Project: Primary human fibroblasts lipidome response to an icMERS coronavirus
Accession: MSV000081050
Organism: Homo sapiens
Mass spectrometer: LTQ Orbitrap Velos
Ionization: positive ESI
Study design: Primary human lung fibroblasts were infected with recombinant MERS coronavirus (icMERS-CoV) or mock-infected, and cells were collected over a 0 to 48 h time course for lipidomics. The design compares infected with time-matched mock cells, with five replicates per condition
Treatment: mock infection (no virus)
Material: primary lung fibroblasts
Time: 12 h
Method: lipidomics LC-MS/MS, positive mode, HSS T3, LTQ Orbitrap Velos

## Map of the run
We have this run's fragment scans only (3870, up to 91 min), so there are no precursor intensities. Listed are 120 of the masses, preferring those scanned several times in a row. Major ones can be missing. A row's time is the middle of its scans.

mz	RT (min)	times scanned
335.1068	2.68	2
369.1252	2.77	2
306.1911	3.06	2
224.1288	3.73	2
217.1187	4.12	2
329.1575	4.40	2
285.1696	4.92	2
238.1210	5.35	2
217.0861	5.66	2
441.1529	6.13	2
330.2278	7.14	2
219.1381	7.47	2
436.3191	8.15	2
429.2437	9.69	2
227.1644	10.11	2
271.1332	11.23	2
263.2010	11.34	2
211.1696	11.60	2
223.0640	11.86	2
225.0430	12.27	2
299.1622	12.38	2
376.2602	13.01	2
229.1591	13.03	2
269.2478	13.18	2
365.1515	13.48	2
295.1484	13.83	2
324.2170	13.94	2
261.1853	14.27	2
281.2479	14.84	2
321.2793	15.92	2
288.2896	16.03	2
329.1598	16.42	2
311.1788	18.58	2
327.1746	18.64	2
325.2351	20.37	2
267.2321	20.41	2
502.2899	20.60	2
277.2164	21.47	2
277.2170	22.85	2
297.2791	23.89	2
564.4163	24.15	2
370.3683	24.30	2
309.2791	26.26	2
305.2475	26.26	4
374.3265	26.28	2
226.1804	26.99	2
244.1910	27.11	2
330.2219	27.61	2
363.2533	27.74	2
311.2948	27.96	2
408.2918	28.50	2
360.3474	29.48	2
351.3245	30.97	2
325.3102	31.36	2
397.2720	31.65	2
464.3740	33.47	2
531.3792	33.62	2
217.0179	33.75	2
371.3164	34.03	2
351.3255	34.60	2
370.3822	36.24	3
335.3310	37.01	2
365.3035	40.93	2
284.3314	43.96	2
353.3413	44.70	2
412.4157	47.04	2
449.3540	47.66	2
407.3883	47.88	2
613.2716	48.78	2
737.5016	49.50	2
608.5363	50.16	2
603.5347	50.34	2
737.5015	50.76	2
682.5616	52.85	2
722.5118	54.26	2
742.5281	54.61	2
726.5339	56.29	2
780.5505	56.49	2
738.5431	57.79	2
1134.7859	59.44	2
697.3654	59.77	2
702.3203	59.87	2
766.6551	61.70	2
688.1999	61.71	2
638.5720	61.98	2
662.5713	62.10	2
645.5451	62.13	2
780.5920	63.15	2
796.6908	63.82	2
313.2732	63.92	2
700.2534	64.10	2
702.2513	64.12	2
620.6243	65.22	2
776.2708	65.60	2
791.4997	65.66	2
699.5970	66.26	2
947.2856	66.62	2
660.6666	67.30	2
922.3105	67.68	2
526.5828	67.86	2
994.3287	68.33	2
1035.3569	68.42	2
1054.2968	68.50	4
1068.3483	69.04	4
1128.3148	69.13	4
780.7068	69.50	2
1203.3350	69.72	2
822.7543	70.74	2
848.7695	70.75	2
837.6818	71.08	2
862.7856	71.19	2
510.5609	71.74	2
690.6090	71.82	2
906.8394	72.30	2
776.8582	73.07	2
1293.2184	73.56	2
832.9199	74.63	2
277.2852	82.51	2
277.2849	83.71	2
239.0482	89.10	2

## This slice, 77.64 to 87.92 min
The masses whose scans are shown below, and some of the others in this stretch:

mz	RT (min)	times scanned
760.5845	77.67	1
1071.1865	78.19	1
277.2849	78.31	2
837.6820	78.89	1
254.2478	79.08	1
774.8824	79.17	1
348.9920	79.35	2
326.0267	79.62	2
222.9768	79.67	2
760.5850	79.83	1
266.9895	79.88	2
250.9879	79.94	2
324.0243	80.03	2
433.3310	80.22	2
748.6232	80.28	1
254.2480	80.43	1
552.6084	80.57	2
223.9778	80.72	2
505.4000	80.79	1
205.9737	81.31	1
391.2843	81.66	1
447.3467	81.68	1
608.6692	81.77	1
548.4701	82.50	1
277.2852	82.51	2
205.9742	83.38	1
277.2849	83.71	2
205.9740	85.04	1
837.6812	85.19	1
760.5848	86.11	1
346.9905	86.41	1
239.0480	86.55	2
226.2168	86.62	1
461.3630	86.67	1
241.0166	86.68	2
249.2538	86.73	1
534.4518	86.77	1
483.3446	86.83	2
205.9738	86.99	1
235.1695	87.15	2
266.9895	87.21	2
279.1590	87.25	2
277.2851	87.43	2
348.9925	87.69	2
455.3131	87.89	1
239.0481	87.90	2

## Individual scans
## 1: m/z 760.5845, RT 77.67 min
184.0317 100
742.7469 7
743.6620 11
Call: Composition C42H83NO8P+; not identified further.

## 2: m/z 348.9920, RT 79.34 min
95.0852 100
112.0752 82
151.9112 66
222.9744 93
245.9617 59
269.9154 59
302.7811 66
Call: Likely inorganic or metal-containing ion.

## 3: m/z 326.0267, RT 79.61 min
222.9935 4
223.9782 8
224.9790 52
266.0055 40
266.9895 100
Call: Neutral losses: C2H4O2 to 266.0055. Tentative formulas, best first: C12H12N3O4S2+, score 0.77. The first would be C12H11N3O4S2 as [M+H]+. Under C12H12N3O4S2+: assigned product ions: 266.9895 C10H7N2O3S2+, 266.0055 C10H8N3O2S2+, 224.9790 C8H5N2O2S2+, 223.9782 C4H6N3O4S2+. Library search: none.

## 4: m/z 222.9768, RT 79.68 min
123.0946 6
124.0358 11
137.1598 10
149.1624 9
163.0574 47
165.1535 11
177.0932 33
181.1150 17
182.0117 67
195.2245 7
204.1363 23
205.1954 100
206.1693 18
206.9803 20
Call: Likely inorganic or metal-containing ion. A better scan would help confirm this.

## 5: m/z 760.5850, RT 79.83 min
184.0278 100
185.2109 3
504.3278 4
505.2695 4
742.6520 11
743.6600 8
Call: Composition C42H83NO8P+; not identified further.
Peak assignments: 184.0278: C8H9O3P+•

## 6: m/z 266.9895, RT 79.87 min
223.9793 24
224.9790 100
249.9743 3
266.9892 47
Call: Likely inorganic or metal-containing ion.

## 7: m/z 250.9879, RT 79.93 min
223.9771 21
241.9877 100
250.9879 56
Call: Likely inorganic or metal-containing ion. A better scan would help confirm this.

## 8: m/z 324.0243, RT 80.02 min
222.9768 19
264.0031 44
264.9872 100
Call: Neutral losses: C2H4O2 to 264.0031. Tentative formulas, best first: C8H16KNO8P+, score 0.11. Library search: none.

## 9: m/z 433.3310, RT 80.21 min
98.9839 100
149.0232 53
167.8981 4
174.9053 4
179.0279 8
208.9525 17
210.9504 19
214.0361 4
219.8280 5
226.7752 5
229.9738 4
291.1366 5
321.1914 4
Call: Tentative composition C27H45O4+. Some main peaks are unassigned, so the spectrum may be mixed.

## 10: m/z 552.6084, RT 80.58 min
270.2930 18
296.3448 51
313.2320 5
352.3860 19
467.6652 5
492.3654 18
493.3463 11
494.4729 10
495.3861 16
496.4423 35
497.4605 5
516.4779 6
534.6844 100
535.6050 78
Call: Tentative composition C37H78NO+.

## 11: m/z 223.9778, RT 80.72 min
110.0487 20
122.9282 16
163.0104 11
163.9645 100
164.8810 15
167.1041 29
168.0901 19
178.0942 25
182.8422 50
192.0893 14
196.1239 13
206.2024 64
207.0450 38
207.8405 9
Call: Likely inorganic or metal-containing ion. A better scan would help confirm this.

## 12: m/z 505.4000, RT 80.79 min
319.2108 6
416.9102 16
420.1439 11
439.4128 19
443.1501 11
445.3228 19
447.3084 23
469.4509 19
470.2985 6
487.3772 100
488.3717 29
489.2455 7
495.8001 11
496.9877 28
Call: Tentative composition C30H53N2O4+. Some main peaks are unassigned, so the spectrum may be mixed.

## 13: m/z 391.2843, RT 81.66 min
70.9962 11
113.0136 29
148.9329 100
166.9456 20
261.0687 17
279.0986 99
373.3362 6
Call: Tentative composition C24H39O4+. A better scan would help confirm this. Some main peaks are unassigned, so the spectrum may be mixed.

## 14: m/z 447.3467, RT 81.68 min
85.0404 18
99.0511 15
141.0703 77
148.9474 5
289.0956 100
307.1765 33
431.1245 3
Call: Small ions: 141.0703 C11H9+, 85.0404 C3H5N2O+. No confident formula. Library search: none.

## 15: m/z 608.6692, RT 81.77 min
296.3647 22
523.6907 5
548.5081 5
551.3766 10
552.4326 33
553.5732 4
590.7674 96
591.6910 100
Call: Likely inorganic or metal-containing ion.

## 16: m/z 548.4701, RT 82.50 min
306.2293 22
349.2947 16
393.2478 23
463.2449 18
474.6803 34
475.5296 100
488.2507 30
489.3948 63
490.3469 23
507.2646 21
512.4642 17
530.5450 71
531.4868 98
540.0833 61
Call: Neutral losses: C3H9N to 489.3948. No confident formula. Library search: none.

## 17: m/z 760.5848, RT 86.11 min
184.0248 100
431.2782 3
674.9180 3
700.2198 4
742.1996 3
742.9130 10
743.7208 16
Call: Tentative composition C42H83NO8P+. Likely class: Glycerophospholipids.
Peak assignments: 184.0248: C7H6NO5+

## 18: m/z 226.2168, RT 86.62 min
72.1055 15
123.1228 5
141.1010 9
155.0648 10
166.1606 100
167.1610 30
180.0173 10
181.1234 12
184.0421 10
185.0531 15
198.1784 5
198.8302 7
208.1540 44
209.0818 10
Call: Tentative composition C14H28NO+. This ion alone may not settle the call. Some main peaks are unassigned, so the spectrum may be mixed.

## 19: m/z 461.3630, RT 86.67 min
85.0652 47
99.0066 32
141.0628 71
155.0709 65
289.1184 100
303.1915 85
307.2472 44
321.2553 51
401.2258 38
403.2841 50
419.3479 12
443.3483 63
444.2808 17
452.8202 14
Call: Tentative composition C29H49O4+. Some main peaks are unassigned, so the spectrum may be mixed.

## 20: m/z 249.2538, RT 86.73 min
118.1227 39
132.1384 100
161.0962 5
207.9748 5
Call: Small ions: 132.1384 C7H18NO+, 118.1227 C6H16NO+. No confident formula. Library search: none.

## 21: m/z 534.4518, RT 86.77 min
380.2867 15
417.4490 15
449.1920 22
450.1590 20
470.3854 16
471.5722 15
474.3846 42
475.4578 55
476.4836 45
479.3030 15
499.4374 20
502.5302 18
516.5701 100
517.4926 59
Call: Tentative composition C33H60NO4+. A better scan would help confirm this.

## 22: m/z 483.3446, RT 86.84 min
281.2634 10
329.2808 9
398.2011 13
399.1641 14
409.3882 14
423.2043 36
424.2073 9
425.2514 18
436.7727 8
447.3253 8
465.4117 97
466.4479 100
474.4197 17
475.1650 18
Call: Tentative composition C29H48NaO4+. A better scan would help confirm this.

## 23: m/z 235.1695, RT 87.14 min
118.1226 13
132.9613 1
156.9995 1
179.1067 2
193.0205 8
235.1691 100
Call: Neutral losses: C4H8 to 179.1067. No confident formula. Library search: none.

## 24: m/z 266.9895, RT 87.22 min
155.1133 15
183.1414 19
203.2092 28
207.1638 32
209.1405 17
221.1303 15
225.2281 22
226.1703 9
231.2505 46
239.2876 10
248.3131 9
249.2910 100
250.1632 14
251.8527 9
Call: Likely inorganic or metal-containing ion. A better scan would help confirm this.

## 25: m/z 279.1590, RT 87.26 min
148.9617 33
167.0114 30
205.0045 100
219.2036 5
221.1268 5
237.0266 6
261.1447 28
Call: Composition C16H23O4+; not identified further. A better scan would help confirm this. Some main peaks are unassigned, so the spectrum may be mixed.

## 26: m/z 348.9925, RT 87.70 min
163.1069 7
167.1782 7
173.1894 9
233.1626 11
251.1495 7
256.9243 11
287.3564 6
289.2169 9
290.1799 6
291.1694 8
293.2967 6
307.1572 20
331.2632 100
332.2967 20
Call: No confident formula. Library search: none.

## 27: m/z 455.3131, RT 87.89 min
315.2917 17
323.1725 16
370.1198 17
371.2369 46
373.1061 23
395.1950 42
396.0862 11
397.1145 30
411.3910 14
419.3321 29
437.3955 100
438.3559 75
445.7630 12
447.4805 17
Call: Tentative composition C27H44NaO4+. This ion alone may not settle the call. Some main peaks are unassigned, so the spectrum may be mixed.

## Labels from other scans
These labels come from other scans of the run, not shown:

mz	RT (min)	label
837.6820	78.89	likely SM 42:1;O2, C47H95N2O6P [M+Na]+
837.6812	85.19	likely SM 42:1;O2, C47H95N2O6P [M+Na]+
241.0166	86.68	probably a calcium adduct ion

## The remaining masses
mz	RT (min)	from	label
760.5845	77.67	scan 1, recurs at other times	C42H83NO8P+ (perhaps background, or a peak's tail)
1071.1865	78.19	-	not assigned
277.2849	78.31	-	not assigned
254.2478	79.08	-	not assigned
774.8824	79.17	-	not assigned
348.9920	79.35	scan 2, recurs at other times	probably an inorganic or metal-containing ion (perhaps background, or a peak's tail)
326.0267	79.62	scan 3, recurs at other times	not assigned (perhaps background, or a peak's tail)
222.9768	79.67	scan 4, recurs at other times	probably an inorganic or metal-containing ion (perhaps background, or a peak's tail)
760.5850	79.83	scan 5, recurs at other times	C42H83NO8P+ (perhaps background, or a peak's tail)
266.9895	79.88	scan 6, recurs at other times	probably an inorganic or metal-containing ion (perhaps background, or a peak's tail)
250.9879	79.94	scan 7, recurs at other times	probably an inorganic or metal-containing ion (perhaps background, or a peak's tail)
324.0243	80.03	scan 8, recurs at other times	not assigned (perhaps background, or a peak's tail)
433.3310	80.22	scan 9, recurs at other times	tentatively C27H45O4+ (the spectrum may be mixed) (perhaps background, or a peak's tail)
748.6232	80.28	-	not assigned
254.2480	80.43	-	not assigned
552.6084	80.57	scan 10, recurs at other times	tentatively C37H78NO+ (perhaps background, or a peak's tail)
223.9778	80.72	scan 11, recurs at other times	probably an inorganic or metal-containing ion (perhaps background, or a peak's tail)
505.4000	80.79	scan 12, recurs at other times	tentatively C30H53N2O4+ (the spectrum may be mixed) (perhaps background, or a peak's tail)
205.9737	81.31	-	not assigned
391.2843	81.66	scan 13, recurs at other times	tentatively C24H39O4+ (the spectrum may be mixed) (perhaps background, or a peak's tail)
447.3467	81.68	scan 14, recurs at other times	not assigned (perhaps background, or a peak's tail)
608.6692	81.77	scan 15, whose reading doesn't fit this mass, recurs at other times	not assigned (perhaps background, or a peak's tail)
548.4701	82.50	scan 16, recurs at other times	not assigned (perhaps background, or a peak's tail)
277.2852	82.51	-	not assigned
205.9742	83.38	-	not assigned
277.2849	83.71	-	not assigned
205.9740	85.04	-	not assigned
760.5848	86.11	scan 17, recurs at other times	tentatively C42H83NO8P+ (perhaps background, or a peak's tail)
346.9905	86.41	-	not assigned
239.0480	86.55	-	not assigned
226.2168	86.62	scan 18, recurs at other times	tentatively C14H28NO+ (the spectrum may be mixed) (perhaps background, or a peak's tail)
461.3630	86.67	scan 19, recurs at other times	tentatively C29H49O4+ (the spectrum may be mixed) (perhaps background, or a peak's tail)
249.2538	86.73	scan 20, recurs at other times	not assigned (perhaps background, or a peak's tail)
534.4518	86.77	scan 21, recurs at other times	tentatively C33H60NO4+ (perhaps background, or a peak's tail)
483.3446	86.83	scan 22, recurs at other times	tentatively C29H48NaO4+ (perhaps background, or a peak's tail)
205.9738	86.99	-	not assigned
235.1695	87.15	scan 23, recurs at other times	not assigned (perhaps background, or a peak's tail)
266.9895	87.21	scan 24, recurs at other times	probably an inorganic or metal-containing ion (perhaps background, or a peak's tail)
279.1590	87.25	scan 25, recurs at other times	probably C16H23O4+ (the spectrum may be mixed) (perhaps background, or a peak's tail)
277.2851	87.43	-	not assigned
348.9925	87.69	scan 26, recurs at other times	not assigned (perhaps background, or a peak's tail)
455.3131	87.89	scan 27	tentatively C27H44NaO4+ (the spectrum may be mixed)
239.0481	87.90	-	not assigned